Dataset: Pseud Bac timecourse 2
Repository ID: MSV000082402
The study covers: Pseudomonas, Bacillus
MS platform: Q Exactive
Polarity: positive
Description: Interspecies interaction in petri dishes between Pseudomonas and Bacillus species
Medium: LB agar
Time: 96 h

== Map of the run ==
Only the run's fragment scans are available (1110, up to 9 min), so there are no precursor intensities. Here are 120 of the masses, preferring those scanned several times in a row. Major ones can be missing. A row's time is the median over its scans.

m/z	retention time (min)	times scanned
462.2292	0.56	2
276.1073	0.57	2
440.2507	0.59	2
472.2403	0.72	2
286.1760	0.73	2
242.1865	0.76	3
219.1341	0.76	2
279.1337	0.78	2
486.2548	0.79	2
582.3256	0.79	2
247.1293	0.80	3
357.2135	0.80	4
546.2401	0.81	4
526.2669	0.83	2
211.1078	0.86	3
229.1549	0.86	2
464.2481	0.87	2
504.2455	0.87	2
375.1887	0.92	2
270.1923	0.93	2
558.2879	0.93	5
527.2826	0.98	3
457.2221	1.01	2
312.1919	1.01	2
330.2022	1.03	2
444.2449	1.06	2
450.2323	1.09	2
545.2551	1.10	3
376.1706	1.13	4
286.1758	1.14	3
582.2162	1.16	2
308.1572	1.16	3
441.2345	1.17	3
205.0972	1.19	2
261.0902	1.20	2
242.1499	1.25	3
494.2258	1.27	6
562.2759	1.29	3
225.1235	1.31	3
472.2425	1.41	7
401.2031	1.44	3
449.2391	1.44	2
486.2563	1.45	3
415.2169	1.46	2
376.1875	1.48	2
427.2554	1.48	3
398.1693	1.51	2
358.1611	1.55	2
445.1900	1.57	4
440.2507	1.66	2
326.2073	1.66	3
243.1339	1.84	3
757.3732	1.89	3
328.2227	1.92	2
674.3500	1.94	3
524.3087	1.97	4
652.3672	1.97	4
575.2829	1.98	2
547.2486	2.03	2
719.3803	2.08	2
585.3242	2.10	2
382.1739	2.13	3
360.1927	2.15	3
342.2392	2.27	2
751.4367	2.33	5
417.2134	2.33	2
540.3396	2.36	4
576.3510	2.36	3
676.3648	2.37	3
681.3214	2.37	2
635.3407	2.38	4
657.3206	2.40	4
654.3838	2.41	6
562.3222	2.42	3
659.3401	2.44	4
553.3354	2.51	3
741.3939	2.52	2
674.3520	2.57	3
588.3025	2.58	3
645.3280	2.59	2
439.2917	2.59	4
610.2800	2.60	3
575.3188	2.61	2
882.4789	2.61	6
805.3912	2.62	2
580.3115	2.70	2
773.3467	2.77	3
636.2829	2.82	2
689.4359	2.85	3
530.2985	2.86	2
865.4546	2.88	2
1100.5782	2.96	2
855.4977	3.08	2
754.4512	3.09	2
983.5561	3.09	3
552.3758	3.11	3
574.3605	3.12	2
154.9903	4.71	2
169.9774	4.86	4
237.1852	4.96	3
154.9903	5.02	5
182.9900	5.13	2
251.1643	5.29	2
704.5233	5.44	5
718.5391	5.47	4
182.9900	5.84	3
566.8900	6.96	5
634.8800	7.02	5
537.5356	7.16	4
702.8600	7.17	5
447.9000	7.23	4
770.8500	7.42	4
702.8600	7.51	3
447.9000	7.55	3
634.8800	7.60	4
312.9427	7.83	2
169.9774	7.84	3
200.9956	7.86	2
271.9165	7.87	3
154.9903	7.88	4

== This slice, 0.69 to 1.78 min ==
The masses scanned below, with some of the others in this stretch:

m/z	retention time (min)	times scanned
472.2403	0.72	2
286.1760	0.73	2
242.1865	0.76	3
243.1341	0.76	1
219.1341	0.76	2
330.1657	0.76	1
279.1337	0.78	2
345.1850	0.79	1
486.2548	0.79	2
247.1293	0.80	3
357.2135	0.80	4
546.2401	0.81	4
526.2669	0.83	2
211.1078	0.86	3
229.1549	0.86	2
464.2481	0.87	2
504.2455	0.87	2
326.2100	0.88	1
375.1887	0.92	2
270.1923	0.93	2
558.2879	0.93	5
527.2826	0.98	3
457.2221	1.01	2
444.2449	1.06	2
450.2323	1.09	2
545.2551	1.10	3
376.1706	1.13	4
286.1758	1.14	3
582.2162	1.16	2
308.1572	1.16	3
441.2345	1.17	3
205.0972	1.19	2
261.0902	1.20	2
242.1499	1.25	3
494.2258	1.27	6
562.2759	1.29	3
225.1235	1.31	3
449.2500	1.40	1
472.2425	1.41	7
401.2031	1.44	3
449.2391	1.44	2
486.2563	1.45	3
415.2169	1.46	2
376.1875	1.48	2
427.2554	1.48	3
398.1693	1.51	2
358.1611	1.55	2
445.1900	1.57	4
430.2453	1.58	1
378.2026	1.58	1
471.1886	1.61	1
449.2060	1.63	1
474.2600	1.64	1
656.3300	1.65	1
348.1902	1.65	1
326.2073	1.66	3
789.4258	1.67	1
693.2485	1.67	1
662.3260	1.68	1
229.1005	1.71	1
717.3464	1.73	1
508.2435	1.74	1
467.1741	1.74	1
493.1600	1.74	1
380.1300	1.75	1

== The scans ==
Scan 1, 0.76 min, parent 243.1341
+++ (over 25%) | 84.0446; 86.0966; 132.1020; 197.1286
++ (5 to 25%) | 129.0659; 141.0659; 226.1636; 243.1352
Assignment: Assigned product ions: 197.1286 C10H17N2O2+, 141.0659 C6H9N2O2+, 132.1020 C6H14NO2+, 129.0659 C5H9N2O2+, 86.0966 C5H12N+, 84.0446 C4H6NO+. The ion is C11H19N2O4+.

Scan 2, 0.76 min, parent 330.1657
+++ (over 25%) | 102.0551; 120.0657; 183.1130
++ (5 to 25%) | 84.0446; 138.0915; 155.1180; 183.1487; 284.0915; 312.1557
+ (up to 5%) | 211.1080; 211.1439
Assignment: Peaks explained: 183.1130 C9H15N2O2+, 120.0657 C4H10NO3+. The ion is C14H24N3O6+.

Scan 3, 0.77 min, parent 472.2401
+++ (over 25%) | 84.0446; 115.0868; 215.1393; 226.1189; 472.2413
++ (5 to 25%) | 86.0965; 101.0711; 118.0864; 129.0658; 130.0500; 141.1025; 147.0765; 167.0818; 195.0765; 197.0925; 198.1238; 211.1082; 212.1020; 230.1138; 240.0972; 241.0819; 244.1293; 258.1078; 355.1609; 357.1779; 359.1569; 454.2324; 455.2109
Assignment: Assigned ions: 226.1189 C10H16N3O3+, 215.1393 C10H19N2O3+, 115.0868 C5H11N2O+. C20H34N5O8+; most likely C20H33N5O8 as [M+H]+. No structure assigned. Class: Carboxylic acids and derivatives.

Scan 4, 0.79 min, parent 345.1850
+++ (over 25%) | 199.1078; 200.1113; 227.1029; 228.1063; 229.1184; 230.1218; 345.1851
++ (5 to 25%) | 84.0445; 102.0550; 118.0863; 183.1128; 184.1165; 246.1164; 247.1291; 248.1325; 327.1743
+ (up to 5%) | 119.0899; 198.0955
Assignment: Peaks explained: 230.1218 C11H20NO2S+, 229.1184 C10H17N2O4+, 228.1063 C11H18NO2S+, 227.1029 C10H15N2O4+, 200.1113 C10H18NOS+, 199.1078 C9H15N2O3+. Tentative composition C16H29N2O4S+.

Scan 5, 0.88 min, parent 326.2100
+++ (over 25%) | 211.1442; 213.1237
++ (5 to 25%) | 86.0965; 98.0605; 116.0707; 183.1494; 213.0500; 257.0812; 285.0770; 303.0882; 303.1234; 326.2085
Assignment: By mass alone: 116.0707 C5H10NO2+, 98.0605 C5H8NO+, 86.0965 C5H12N+. No formula scored well. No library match.

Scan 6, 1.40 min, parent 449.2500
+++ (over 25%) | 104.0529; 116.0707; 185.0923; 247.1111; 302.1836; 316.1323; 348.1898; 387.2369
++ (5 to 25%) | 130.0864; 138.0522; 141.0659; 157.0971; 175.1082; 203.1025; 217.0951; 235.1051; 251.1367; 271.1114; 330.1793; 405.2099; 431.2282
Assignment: By mass alone: 157.0971 C7H13N2O2+, 141.0659 C6H9N2O2+, 130.0864 C6H12NO2+, 116.0707 C5H10NO2+. No formula scored well. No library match.

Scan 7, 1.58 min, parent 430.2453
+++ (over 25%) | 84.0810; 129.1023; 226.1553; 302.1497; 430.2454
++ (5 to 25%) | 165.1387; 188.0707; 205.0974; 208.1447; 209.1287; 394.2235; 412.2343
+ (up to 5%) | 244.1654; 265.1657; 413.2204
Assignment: Losses from the precursor: H2O to 412.2343. Fragments: 302.1497 C16H20N3O3+, 84.0810 C5H10N+. [M+H]+ of C22H31N5O4; probably NCCCCC(N)C(=O)N1CCCC1C(=O)NC(Cc1c[nH]c2ccccc12)C(=O)O or a near isomer. Class: Carboxylic acids and derivatives.

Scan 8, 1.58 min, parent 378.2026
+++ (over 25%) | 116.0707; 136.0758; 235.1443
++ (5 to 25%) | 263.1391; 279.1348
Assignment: Fragment formulas: 279.1348 C14H19N2O4+, 263.1391 C14H19N2O3+, 235.1443 C13H19N2O2+, 136.0758 C8H10NO+, 116.0707 C5H10NO2+. C19H28N3O5+; most likely C19H27N3O5 as [M+H]+. No structure assigned. Class: Carboxylic acids and derivatives.
Chance of each structure for C19H27N3O5 [M+H]+:
- Val-Tyr-Pro, CC(C)C(N)C(=O)NC(Cc1ccc(O)cc1)C(=O)N1CCCC1C(=O)O 0.27
- Tyr-Val-Pro, CC(C)C(NC(=O)C(N)Cc1ccc(O)cc1)C(=O)N1CCCC1C(=O)O 0.20
- none of these 0.53

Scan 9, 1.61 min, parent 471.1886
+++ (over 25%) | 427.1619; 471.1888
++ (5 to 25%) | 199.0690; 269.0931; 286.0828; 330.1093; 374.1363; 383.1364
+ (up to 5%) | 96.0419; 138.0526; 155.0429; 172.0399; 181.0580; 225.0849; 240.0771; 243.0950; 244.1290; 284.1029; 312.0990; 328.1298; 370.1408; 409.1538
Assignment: Peaks explained: 427.1619 C16H28N4NaO6S+, 383.1364 C14H24N4NaO5S+, 374.1363 C13H25N3NaO6S+, 330.1093 C11H21N3NaO5S+, 286.0828 C9H17N3NaO4S+, 199.0690 C6H12N2NaO4+. [M+Na]+ of C18H32N4O7S; probably CSCCC(NC(=O)C(NC(=O)C(N)C(C)O)C(C)O)C(=O)N1CCCC1C(=O)O or a near isomer. Class: Carboxylic acids and derivatives.

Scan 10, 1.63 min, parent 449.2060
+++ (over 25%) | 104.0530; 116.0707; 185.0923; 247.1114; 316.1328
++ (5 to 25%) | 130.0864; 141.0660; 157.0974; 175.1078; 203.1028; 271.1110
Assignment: Comes out with scan 9, and the two masses fit one molecule, C18H32N4O7S, as [M+Na]+ there and [M+H]+ here. Assigned ions: 247.1114 C10H19N2O3S+, 185.0923 C8H13N2O3+, 116.0707 C5H10NO2+, 104.0530 C4H10NS+. [M+H]+ of C18H32N4O7S; a weak lead is CSCCC(NC(=O)C(NC(=O)C(N)C(C)O)C(C)O)C(=O)N1CCCC1C(=O)O or something close to it. Class: Carboxylic acids and derivatives.

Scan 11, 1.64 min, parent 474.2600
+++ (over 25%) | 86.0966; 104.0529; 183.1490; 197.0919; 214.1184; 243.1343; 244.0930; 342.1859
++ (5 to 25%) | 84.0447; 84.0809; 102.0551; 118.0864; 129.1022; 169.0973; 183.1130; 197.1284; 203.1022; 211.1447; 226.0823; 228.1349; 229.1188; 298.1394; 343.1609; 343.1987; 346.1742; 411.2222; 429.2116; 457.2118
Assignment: Tentative composition C25H36N3O6+. This spectrum alone may not be enough to confirm it.
Chance of each structure for C25H35N3O6 [M+H]+:
- Di-dihydrocaffeoyl spermidine, O=C(CCc1ccc(O)c(O)c1)NCCCCNCCCNC(=O)CCc1ccc(O)c(O)c1 0.22
- NCCCN(CCCCNC(=O)CCc1ccc(O)c(O)c1)C(=O)CCc1ccc(O)c(O)c1 0.04
- NCCCCN(CCCNC(=O)CCc1ccc(O)c(O)c1)C(=O)CCc1ccc(O)c(O)c1 0.03
- NCCCNCCCCN(C(=O)CCc1ccc(O)c(O)c1)C(=O)CCc1ccc(O)c(O)c1 0.03
- none of these 0.68

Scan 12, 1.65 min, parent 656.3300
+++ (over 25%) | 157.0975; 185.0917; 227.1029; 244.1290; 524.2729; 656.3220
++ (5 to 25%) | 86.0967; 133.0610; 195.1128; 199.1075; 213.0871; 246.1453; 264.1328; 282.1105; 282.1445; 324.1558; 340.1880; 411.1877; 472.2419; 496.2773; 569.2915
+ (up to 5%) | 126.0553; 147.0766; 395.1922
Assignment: By mass alone: 157.0975 C7H13N2O2+, 86.0967 C5H12N+. No formula scored well. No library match.

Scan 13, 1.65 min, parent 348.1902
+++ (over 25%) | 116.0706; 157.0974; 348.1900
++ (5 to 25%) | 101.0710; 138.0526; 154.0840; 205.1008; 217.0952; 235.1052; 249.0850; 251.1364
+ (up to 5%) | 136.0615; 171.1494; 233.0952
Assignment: C16H27N3NaO4+; most likely C16H27N3O4 as [M+Na]+. No structure assigned. This ion alone may not settle the call.

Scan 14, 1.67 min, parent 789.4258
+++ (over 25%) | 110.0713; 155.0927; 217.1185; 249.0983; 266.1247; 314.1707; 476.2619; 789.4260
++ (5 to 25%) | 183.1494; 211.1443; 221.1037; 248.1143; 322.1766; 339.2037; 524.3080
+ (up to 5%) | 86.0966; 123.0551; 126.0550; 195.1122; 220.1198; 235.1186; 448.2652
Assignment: Tentative composition C36H57N10O10+.
Chance of each structure for C36H56N10O10 [M+H]+:
- CC(C)CC(NC(=O)C1CCCN1C(=O)C(CCC(N)=O)NC(=O)C(N)Cc1cnc[nH]1)C(=O)N1CCCC1C(=O)N1CCCC1C(=O)NC(C(=O)O)C(C)O (in silico) 0.08
- CCC(C)C(NC(=O)C1CCCN1C(=O)C(CCC(N)=O)NC(=O)C(N)Cc1cnc[nH]1)C(=O)N1CCCC1C(=O)N1CCCC1C(=O)NC(C(=O)O)C(C)O (in silico) 0.03
- none of these 0.89

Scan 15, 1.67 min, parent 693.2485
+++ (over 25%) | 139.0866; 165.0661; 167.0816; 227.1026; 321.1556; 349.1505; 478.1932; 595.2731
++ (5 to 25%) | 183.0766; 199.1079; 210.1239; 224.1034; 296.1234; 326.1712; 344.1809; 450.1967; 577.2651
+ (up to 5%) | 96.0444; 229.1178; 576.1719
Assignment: Losses from the precursor: H3PO4 to 595.2731. Assigned product ions: 595.2731 C26H39N6O10+, 344.1809 C15H26N3O6+, 167.0816 C8H11N2O2+, 165.0661 C8H9N2O2+. Tentative composition C26H42N6O14P+.
Chance of each structure for C26H41N6O14P [M+H]+:
- CC(NC(=O)C1CCC(=O)N1)C(=O)NC(COP(=O)(O)O)C(=O)N1CCCC1C(=O)NC(CCC(=O)O)C(=O)NC(C(=O)O)C(C)C (in silico) 0.13
- none of these 0.87

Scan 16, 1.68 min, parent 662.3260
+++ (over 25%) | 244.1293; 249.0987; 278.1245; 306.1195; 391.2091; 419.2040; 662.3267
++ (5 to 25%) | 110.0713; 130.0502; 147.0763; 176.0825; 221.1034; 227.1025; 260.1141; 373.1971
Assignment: Fragment formulas: 249.0987 C11H13N4O3+, 244.1293 C10H18N3O4+, 221.1034 C10H13N4O2+, 147.0763 C5H11N2O3+. C29H44N9O9+; most likely C29H43N9O9 as [M+H]+. No structure assigned.
Chance of each structure for C29H43N9O9 [M+H]+:
- CCC(C)C(NC(=O)CNC(=O)C(Cc1cnc[nH]1)NC(=O)C1CCC(=O)N1)C(=O)N1CCCC1C(=O)NC(CCC(N)=O)C(=O)O (in silico) 0.08
- CC(C)CC(NC(=O)CNC(=O)C(Cc1cnc[nH]1)NC(=O)C1CCC(=O)N1)C(=O)N1CCCC1C(=O)NC(CCC(N)=O)C(=O)O (in silico) 0.05
- none of these 0.87

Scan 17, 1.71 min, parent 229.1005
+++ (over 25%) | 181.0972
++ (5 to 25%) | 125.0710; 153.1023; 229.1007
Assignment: Losses from the precursor: CH4S to 181.0972. Assigned product ions: 181.0972 C9H13N2O2+, 125.0710 C6H9N2O+. [M+H]+ of C10H16N2O2S; a weak lead is cyclo(methionylpropyl), CSCCC1NC(=O)C2CCCN2C1=O or something close to it.

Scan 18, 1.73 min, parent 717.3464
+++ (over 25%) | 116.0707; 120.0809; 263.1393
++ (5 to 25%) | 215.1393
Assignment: By mass alone: 120.0809 C8H10N+, 116.0707 C5H10NO2+. No formula scored well. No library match.

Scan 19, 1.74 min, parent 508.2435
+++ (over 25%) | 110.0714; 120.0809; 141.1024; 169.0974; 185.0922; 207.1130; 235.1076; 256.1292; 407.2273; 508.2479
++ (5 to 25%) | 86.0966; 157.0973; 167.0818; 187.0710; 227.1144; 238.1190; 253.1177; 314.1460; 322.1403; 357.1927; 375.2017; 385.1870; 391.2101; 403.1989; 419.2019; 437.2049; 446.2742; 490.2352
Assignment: By mass alone: 169.0974 C8H13N2O2+, 167.0818 C8H11N2O2+, 141.1024 C7H13N2O+, 120.0809 C8H10N+, 110.0714 C5H8N3+. No formula scored well. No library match.

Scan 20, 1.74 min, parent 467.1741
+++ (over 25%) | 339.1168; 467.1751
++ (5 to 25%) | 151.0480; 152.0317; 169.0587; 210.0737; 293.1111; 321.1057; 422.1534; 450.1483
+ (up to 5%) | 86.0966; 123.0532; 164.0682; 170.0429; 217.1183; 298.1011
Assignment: Losses from the precursor: NH3 to 450.1483, CH3NO to 422.1534. By mass alone: 86.0966 C5H12N+. Tentative formulas, best first: C18H28N4NaO9+, score 0.30. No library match.

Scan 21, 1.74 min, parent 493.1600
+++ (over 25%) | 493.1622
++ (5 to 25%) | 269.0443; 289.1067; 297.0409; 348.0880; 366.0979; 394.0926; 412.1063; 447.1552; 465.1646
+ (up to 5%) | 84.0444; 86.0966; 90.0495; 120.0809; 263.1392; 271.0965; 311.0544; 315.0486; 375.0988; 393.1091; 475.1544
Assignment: Losses from the precursor: CO to 465.1646, CH2O2 to 447.1552. Tentative formulas, best first: C26H25N2O8+, score 0.70. Under C26H25N2O8+: assigned ions: 447.1552 C25H23N2O6+, 394.0926 C21H16NO7+, 366.0979 C20H16NO6+, 269.0443 C15H9O5+. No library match.

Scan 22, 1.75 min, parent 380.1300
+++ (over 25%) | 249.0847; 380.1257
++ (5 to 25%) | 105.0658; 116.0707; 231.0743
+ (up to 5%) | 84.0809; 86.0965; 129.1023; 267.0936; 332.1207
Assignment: Tentative formulas, best first: C13H22N3O10+, score 0.56. The first would be C13H21N3O10 as [M+H]+. Under C13H22N3O10+: assigned product ions: 129.1023 C6H13N2O+, 116.0707 C5H10NO2+, 105.0658 C3H9N2O2+. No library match.

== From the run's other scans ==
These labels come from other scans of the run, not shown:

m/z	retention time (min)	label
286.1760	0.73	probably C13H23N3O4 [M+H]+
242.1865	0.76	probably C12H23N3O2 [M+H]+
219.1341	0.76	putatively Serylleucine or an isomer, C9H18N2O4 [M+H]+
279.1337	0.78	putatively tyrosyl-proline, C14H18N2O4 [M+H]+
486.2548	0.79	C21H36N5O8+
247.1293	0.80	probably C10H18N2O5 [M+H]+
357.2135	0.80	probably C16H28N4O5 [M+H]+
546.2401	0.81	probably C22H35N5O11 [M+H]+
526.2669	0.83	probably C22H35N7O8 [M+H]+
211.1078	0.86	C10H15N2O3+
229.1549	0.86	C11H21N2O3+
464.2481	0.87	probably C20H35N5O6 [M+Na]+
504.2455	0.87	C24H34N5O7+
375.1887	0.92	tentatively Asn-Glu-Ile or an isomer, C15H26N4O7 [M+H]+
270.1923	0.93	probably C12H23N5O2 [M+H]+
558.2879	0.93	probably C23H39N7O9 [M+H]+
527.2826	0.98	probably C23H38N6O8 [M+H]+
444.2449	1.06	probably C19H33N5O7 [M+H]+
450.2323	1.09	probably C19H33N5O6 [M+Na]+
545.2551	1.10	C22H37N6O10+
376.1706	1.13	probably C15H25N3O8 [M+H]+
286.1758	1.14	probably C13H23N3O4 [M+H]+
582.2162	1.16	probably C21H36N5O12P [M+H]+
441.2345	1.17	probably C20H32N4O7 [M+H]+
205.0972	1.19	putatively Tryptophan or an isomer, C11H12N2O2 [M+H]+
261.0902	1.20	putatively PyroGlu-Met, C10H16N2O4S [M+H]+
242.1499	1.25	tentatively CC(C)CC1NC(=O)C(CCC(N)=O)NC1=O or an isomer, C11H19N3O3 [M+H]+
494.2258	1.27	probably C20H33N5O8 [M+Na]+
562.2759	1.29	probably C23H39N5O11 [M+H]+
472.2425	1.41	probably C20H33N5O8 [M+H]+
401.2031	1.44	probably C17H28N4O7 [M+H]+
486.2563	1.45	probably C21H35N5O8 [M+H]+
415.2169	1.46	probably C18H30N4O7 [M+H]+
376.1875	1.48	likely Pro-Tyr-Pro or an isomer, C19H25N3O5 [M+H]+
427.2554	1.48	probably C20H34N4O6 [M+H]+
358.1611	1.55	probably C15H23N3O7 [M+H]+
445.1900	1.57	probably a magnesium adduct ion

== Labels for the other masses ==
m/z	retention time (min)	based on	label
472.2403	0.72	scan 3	probably C20H33N5O8 [M+H]+
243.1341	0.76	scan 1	C11H19N2O4+
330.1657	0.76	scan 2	C14H24N3O6+
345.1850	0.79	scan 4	tentatively C16H29N2O4S+
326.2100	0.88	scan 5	no label
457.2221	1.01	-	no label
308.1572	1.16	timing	probably [M+Na]+ of the molecule that gives 286.1758 (C13H23N3O4)
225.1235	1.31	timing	probably [M+H-NH3]+ of the molecule that gives 242.1499 (tentatively CC(C)CC1NC(=O)C(CCC(N)=O)NC1=O or an isomer)
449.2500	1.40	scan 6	no label
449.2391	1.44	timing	probably [M+Na]+ of the molecule that gives 427.2554 (C20H34N4O6)
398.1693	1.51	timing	probably [M+Na]+ of the molecule that gives 376.1875 (likely Pro-Tyr-Pro or an isomer)
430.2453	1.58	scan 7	likely NCCCCC(N)C(=O)N1CCCC1C(=O)NC(Cc1c[nH]c2ccccc12)C(=O)O or an isomer, C22H31N5O4 [M+H]+
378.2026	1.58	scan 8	probably C19H27N3O5 [M+H]+
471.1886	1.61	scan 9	likely CSCCC(NC(=O)C(NC(=O)C(N)C(C)O)C(C)O)C(=O)N1CCCC1C(=O)O or an isomer, C18H32N4O7S [M+Na]+
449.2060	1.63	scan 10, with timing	probably [M+H]+ of the molecule that gives 471.1886 (C18H32N4O7S)
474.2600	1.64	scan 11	tentatively C25H36N3O6+
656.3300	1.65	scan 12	no label
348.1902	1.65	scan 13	probably C16H27N3O4 [M+Na]+
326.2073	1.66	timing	probably [M+H]+ of the molecule that gives 348.1902 (C16H27N3O4)
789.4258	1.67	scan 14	tentatively C36H57N10O10+
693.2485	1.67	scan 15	tentatively C26H42N6O14P+
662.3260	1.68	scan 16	probably C29H43N9O9 [M+H]+
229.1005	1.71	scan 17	tentatively cyclo(methionylpropyl) or an isomer, C10H16N2O2S [M+H]+
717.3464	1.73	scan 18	no label
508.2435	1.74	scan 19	no label
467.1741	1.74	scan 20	no label
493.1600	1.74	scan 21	no label
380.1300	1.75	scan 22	no label

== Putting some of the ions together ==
- At 1.14 min, 2 masses probably come from one molecule, C13H23N3O4: 286.1758 [M+H]+ and 308.1572 [M+Na]+.
- At 1.25 min, 2 masses probably come from one molecule, tentatively CC(C)CC1NC(=O)C(CCC(N)=O)NC1=O or an isomer (C11H19N3O3): 242.1499 [M+H]+ and 225.1235 [M+H-NH3]+.
- At 1.48 min, 2 masses probably come from one molecule, likely Pro-Tyr-Pro or an isomer (C19H25N3O5): 376.1875 [M+H]+ and 398.1693 [M+Na]+.
- At 1.48 min, 2 masses probably come from one molecule, C20H34N4O6: 427.2554 [M+H]+ and 449.2391 [M+Na]+.
- At 1.61 min, 2 masses probably come from one molecule, likely CSCCC(NC(=O)C(NC(=O)C(N)C(C)O)C(C)O)C(=O)N1CCCC1C(=O)O or an isomer (C18H32N4O7S): 471.1886 [M+Na]+ and 449.2060 [M+H]+.
- At 1.65 min, 2 masses probably come from one molecule, C16H27N3O4: 348.1902 [M+Na]+ and 326.2073 [M+H]+.